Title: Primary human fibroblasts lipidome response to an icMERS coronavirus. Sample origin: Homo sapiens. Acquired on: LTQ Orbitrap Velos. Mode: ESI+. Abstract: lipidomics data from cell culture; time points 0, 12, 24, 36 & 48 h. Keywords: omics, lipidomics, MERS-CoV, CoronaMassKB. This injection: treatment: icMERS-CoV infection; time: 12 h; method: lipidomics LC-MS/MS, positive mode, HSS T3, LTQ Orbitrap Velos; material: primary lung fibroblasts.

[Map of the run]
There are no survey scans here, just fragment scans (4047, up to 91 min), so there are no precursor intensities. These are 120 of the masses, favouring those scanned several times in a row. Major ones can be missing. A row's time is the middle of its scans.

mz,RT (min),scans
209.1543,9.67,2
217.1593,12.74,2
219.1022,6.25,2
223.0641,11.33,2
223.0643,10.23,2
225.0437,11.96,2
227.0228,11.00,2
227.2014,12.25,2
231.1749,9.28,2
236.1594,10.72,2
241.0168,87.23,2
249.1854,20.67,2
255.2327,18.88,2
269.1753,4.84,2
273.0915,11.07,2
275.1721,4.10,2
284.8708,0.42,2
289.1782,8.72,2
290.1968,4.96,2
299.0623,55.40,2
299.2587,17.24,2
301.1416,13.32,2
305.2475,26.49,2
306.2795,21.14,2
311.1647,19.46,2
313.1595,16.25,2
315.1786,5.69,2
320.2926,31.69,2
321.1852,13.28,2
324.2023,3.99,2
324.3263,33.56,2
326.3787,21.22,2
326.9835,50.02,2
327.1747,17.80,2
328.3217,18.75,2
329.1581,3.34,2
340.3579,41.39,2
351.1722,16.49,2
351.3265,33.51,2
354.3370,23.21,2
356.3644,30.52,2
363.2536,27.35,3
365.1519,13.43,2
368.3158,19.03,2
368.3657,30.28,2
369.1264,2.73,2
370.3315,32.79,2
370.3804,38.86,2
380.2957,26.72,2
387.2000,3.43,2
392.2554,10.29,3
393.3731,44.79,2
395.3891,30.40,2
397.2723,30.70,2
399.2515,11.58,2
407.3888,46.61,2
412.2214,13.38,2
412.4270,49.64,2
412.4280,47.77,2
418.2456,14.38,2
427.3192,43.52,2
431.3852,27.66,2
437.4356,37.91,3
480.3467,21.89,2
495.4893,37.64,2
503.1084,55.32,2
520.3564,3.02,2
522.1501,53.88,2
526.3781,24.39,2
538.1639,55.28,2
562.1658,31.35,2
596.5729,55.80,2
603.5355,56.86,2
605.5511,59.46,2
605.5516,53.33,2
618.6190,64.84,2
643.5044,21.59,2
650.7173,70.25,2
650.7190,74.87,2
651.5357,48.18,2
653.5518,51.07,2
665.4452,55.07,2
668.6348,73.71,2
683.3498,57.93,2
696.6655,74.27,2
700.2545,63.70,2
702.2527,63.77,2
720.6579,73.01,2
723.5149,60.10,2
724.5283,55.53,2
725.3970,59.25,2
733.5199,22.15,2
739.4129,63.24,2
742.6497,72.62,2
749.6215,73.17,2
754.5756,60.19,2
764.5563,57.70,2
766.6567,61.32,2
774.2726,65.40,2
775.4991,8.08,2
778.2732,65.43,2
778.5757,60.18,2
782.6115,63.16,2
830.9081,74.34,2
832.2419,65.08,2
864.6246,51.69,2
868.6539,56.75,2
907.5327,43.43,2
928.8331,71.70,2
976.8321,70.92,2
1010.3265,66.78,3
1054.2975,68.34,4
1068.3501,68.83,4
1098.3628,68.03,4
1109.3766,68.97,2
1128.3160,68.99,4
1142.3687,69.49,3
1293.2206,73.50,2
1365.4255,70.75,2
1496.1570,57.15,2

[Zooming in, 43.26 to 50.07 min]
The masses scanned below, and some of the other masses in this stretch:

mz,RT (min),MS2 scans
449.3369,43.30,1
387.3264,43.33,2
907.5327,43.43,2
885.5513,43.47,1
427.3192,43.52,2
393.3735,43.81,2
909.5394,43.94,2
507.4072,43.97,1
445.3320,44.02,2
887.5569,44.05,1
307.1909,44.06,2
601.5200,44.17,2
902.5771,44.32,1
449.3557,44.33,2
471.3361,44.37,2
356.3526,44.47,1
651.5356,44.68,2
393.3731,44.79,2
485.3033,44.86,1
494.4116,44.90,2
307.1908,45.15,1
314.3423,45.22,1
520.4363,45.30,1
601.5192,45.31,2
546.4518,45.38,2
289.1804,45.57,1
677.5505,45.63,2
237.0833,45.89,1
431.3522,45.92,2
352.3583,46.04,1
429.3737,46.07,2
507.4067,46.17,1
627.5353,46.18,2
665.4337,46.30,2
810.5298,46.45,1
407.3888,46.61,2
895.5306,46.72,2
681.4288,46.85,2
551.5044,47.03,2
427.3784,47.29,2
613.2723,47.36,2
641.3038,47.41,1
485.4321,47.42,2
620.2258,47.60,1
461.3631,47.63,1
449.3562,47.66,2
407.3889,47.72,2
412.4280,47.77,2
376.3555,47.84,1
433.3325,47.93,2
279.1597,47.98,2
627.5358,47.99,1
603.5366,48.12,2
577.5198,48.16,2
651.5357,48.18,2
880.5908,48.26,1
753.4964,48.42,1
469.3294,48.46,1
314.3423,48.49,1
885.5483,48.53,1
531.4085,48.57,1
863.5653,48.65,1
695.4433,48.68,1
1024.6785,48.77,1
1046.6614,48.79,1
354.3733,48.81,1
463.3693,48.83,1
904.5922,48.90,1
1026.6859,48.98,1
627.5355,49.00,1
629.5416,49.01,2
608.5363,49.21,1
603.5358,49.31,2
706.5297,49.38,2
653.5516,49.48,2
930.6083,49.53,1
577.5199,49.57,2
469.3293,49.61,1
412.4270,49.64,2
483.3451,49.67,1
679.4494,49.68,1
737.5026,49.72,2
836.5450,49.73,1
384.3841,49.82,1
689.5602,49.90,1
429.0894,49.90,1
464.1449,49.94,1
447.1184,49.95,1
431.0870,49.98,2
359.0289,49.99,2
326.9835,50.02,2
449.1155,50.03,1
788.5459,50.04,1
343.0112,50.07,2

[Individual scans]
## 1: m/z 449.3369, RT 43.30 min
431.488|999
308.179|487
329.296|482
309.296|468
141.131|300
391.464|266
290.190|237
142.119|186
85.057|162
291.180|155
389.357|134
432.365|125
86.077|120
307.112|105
Tentative composition C26H45N2O4+. A better scan would help confirm this. Much of the strong signal is not assigned to this ion.

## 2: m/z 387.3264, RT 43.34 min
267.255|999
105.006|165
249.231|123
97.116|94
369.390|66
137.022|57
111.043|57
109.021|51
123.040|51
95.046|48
Composition C26H43O2+; not identified further. A better scan would help confirm this. Much of the strong signal is not assigned to this ion.

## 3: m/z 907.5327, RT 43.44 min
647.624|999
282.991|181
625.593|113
Composition C47H81NaO13P+; not identified further. A better scan would help confirm this. Much of the strong signal is not assigned to this ion.

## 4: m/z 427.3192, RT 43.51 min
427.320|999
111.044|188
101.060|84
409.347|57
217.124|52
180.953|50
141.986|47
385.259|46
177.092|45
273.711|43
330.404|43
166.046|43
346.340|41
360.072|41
Small ions: 111.044 C6H7O2+, 101.060 C5H9O2+. Formula: undetermined. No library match.

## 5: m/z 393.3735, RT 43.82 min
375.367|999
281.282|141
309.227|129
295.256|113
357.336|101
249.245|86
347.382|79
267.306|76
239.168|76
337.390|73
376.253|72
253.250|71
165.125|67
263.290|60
Tentative composition C26H49O2+.

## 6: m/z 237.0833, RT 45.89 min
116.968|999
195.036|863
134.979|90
Likely inorganic or metal-containing ion. Confidence 0.93.

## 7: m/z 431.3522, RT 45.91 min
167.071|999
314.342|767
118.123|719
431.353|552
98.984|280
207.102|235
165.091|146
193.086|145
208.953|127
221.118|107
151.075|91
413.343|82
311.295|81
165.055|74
Small ions: 118.123 C6H16NO+. Formula: undetermined. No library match.

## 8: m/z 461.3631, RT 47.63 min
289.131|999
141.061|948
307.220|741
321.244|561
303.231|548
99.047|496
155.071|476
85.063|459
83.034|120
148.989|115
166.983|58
Tentative composition C29H49O4+. This ion alone may not settle the call. Much of the strong signal is not assigned to this ion.

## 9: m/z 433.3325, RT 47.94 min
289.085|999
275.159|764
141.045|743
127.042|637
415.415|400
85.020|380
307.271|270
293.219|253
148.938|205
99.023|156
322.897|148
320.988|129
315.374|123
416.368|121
Tentative composition C27H45O4+. A better scan would help confirm this. Much of the strong signal is not assigned to this ion.

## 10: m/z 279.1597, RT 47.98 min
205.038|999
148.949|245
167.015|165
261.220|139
Composition C16H23O4+; not identified further. A better scan would help confirm this. Much of the strong signal is not assigned to this ion.

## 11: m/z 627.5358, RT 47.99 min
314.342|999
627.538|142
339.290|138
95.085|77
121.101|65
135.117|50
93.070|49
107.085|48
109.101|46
Tentative composition C41H71O4+. Much of the strong signal is not assigned to this ion.

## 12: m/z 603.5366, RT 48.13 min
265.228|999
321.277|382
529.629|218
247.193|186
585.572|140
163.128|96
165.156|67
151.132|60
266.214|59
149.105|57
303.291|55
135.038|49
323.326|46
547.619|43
Composition C39H71O4+; not identified further. A better scan would help confirm this. Much of the strong signal is not assigned to this ion.

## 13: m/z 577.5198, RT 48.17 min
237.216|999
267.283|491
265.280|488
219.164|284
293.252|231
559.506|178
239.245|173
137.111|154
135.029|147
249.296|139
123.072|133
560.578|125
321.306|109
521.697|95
Composition C37H69O4+; not identified further. A better scan would help confirm this. Much of the strong signal is not assigned to this ion.

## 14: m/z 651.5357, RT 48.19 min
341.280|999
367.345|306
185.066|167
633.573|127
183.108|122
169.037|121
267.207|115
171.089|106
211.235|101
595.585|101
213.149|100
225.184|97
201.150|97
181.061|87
Composition C43H71O4+; not identified further. A better scan would help confirm this. Much of the strong signal is not assigned to this ion.

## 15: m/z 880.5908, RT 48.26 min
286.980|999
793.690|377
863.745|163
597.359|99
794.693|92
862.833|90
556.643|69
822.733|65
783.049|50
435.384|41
Tentatively the lipid PI 36:2 (C45H83O13P, [M+NH4]+). This ion alone may not settle the call. Confidence 0.66.
Peaks:
- m/z 286.980 C6H8O11P+
- m/z 435.384 C28H51O3+

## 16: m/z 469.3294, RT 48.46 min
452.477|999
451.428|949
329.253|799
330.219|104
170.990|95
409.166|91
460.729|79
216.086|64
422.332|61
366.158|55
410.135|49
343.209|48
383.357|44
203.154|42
Tentative composition C28H46NaO4+. This ion alone may not settle the call.

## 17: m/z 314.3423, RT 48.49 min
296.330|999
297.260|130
Tentative composition C20H44NO+.

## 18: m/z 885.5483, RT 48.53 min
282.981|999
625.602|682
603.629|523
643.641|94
Tentative composition C45H83NaO13P+. A better scan would help confirm this.

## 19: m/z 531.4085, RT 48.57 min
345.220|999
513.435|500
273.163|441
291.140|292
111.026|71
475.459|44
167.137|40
Tentative composition C30H59O5S+. A better scan would help confirm this. Much of the strong signal is not assigned to this ion.

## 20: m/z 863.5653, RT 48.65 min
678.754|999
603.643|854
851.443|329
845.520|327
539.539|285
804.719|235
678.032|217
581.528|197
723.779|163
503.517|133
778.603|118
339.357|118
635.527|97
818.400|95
Tentative composition C45H84O13P+. This ion alone may not settle the call. Much of the strong signal is not assigned to this ion.

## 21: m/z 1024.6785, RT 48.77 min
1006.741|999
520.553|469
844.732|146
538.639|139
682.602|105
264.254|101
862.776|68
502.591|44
Tentative composition C52H98NO18+. A better scan would help confirm this. Much of the strong signal is not assigned to this ion.

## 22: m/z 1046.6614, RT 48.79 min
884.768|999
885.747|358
Tentative composition C52H97NNaO18+. This ion alone may not settle the call.

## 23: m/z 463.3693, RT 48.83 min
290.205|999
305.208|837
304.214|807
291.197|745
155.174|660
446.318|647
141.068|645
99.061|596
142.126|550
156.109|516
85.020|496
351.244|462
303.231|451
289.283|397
Tentative composition C31H47N2O+. Much of the strong signal is not assigned to this ion.

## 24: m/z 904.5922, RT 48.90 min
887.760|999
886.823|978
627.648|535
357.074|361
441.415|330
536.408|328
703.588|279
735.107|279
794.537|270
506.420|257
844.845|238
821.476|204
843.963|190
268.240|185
Tentative composition C47H87NO13P+.

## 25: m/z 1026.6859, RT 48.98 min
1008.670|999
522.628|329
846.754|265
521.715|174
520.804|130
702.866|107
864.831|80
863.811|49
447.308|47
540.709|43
Tentative composition C52H98NO18+. The selected precursor is its M+2 isotope peak.

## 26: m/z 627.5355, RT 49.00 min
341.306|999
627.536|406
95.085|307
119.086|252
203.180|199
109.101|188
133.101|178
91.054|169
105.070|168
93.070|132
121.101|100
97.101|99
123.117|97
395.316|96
Tentative composition C41H71O4+.
Peaks:
- m/z 91.054 C7H7+
- m/z 93.070 C7H9+
- m/z 95.085 C7H11+
- m/z 97.101 C7H13+
- m/z 105.070 C8H9+
- m/z 109.101 C8H13+
- m/z 119.086 C9H11+
- m/z 121.101 C9H13+
- m/z 123.117 C9H15+
- m/z 133.101 C10H13+
- m/z 203.180 C15H23+
- m/z 341.306 C21H41O3+
- m/z 395.316 C24H43O4+
- m/z 627.536 precursor

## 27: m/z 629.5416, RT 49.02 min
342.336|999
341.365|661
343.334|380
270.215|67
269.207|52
Tentative composition C41H71O4+. The selected precursor is its M+2 isotope peak.

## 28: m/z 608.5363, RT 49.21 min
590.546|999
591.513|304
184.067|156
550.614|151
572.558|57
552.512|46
Likely inorganic or metal-containing ion. Confidence 0.65.

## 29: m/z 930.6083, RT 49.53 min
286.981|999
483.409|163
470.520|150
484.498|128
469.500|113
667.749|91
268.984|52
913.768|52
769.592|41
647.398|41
Tentatively the lipid PI 40:5 (C49H85O13P, [M+NH4]+). Confidence 0.58.
Peaks:
- m/z 268.984 C10H6O7P+
- m/z 469.500 C31H65O2+
- m/z 483.409 C32H53NO2+•
- m/z 769.592 C48H82O5P+

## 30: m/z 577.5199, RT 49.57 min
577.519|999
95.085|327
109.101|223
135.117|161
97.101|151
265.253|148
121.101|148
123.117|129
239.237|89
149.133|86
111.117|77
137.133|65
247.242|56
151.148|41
Composition C37H69O4+; not identified further. Confidence 1.00. Likely class: Glycerolipids.
Peaks:
- m/z 95.085 C7H11+
- m/z 97.101 C7H13+
- m/z 109.101 C8H13+
- m/z 111.117 C8H15+
- m/z 121.101 C9H13+
- m/z 123.117 C9H15+
- m/z 135.117 C10H15+
- m/z 137.133 C10H17+
- m/z 149.133 C11H17+
- m/z 151.148 C11H19+
- m/z 239.237 C16H31O+
- m/z 247.242 C18H31+
- m/z 265.253 C18H33O+
- m/z 577.519 precursor

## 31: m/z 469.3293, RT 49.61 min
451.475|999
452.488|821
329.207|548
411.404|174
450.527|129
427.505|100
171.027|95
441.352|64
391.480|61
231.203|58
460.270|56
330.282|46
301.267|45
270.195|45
Tentative composition C28H46NaO4+. This ion alone may not settle the call.

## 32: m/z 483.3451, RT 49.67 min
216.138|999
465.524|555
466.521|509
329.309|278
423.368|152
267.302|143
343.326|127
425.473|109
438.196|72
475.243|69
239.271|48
Composition C29H48NaO4+; not identified further. This ion alone may not settle the call.

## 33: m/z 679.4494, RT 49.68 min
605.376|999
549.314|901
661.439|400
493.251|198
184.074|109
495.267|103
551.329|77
Mass differences fit H2O to 661.439. Candidate ion formulas, none certain: C42H64O5P+, score 0.45; C32H63N4O11+, score 0.16. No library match.

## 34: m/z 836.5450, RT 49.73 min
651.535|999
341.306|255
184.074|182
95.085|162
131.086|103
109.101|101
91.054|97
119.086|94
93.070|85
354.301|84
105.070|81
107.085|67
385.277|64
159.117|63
Level 3: PS 40:6 | C46H78NO10P | [M+H]+.
Peaks:
- m/z 91.054 C7H7+
- m/z 93.070 C7H9+
- m/z 95.085 C7H11+
- m/z 105.070 C8H9+
- m/z 107.085 C8H11+
- m/z 109.101 C8H13+
- m/z 119.086 C9H11+
- m/z 131.086 C10H11+
- m/z 159.117 C12H15+
- m/z 341.306 C21H41O3+
- m/z 354.301 C21H40NO3+

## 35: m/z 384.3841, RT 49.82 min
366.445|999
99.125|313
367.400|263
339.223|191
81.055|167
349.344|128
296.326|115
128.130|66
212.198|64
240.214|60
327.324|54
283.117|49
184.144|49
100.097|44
Tentative composition C24H50NO2+. Much of the strong signal is not assigned to this ion.

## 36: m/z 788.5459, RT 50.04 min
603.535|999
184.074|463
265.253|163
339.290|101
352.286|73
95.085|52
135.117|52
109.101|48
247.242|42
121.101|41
phosphatidylserine; PS 36:2; C42H78NO10P; [M+H]+.
Peaks:
- m/z 95.085 C7H11+
- m/z 109.101 C8H13+
- m/z 121.101 C9H13+
- m/z 135.117 C10H15+
- m/z 247.242 C18H31+
- m/z 265.253 C18H33O+
- m/z 339.290 C21H39O3+
- m/z 352.286 C21H38NO3+
- m/z 603.535 C39H71O4+

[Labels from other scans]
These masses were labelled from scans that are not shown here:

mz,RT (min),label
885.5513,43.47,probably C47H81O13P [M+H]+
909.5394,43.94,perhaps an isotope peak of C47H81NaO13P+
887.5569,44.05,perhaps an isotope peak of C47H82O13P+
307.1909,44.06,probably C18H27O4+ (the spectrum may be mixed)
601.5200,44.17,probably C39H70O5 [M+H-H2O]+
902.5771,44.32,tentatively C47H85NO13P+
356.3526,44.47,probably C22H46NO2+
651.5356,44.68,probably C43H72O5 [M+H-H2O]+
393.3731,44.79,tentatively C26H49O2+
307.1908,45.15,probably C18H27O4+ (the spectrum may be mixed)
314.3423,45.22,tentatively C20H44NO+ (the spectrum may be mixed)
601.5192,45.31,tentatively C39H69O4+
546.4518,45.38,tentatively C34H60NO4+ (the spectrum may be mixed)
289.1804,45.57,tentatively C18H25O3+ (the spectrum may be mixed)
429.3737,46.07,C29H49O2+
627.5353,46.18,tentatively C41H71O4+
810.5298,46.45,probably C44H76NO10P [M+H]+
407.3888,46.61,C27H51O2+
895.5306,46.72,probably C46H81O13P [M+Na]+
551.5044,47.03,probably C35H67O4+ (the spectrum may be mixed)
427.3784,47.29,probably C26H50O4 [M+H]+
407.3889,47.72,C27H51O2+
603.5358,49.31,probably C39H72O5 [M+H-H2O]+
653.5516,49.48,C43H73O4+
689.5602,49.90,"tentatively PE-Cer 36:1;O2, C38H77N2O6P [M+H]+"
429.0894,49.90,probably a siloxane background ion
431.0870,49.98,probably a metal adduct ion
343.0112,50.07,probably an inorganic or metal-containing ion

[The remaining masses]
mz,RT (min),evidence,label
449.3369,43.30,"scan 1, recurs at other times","tentatively C26H45N2O4+ (the spectrum may be mixed) (perhaps background, or a peak's tail)"
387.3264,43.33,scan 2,probably C26H43O2+ (the spectrum may be mixed)
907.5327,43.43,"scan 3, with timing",probably [M+Na]+ of the molecule that gives 885.5513 (C47H81O13P)
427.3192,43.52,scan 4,unknown
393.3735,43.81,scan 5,tentatively C26H49O2+
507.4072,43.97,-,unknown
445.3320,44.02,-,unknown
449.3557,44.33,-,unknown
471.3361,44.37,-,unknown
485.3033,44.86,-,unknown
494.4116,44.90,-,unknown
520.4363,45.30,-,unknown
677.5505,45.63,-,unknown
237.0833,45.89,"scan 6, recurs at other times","probably an inorganic or metal-containing ion (perhaps background, or a peak's tail)"
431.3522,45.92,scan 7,unknown
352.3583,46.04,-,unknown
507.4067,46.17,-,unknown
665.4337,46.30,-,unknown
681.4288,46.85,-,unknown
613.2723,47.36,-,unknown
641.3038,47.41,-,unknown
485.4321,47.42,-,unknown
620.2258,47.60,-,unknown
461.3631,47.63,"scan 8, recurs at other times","tentatively C29H49O4+ (the spectrum may be mixed) (perhaps background, or a peak's tail)"
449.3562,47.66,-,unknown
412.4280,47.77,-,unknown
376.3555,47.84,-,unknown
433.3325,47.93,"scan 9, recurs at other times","tentatively C27H45O4+ (the spectrum may be mixed) (perhaps background, or a peak's tail)"
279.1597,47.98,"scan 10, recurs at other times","probably C16H23O4+ (the spectrum may be mixed) (perhaps background, or a peak's tail)"
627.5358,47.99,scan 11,tentatively C41H71O4+ (the spectrum may be mixed)
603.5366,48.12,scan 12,probably C39H71O4+ (the spectrum may be mixed)
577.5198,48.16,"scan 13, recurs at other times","probably C37H69O4+ (the spectrum may be mixed) (perhaps background, or a peak's tail)"
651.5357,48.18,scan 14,probably C43H71O4+ (the spectrum may be mixed)
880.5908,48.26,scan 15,"tentatively PI 36:2, C45H83O13P [M+NH4]+"
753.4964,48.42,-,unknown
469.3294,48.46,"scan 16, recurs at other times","tentatively C28H46NaO4+ (perhaps background, or a peak's tail)"
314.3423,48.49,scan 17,tentatively C20H44NO+
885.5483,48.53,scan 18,tentatively C45H83NaO13P+
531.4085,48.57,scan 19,tentatively C30H59O5S+ (the spectrum may be mixed)
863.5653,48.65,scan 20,tentatively C45H84O13P+ (the spectrum may be mixed)
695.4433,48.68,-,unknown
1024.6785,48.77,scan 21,tentatively C52H98NO18+ (the spectrum may be mixed)
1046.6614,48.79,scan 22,tentatively C52H97NNaO18+
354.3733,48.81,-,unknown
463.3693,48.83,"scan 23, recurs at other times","tentatively C31H47N2O+ (the spectrum may be mixed) (perhaps background, or a peak's tail)"
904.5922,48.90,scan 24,tentatively C47H87NO13P+
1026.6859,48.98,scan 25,perhaps an isotope peak of C52H98NO18+
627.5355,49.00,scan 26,tentatively C41H71O4+
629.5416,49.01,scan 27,perhaps an isotope peak of C41H71O4+
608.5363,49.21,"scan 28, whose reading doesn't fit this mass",unknown
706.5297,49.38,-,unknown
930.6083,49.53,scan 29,"tentatively PI 40:5, C49H85O13P [M+NH4]+"
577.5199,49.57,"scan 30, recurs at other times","C37H69O4+ (perhaps background, or a peak's tail)"
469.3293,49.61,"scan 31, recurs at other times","tentatively C28H46NaO4+ (perhaps background, or a peak's tail)"
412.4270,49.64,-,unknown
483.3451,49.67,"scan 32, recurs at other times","probably C29H48NaO4+ (perhaps background, or a peak's tail)"
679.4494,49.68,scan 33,unknown
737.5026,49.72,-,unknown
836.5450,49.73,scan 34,"PS 40:6, C46H78NO10P [M+H]+"
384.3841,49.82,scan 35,tentatively C24H50NO2+ (the spectrum may be mixed)
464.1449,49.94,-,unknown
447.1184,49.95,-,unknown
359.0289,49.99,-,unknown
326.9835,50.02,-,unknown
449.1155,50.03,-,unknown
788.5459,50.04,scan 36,"PS 36:2, C42H78NO10P [M+H]+"

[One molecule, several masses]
- At 43.47 min, 2 masses probably come from one molecule, C47H81O13P: 885.5513 [M+H]+ and 907.5327 [M+Na]+.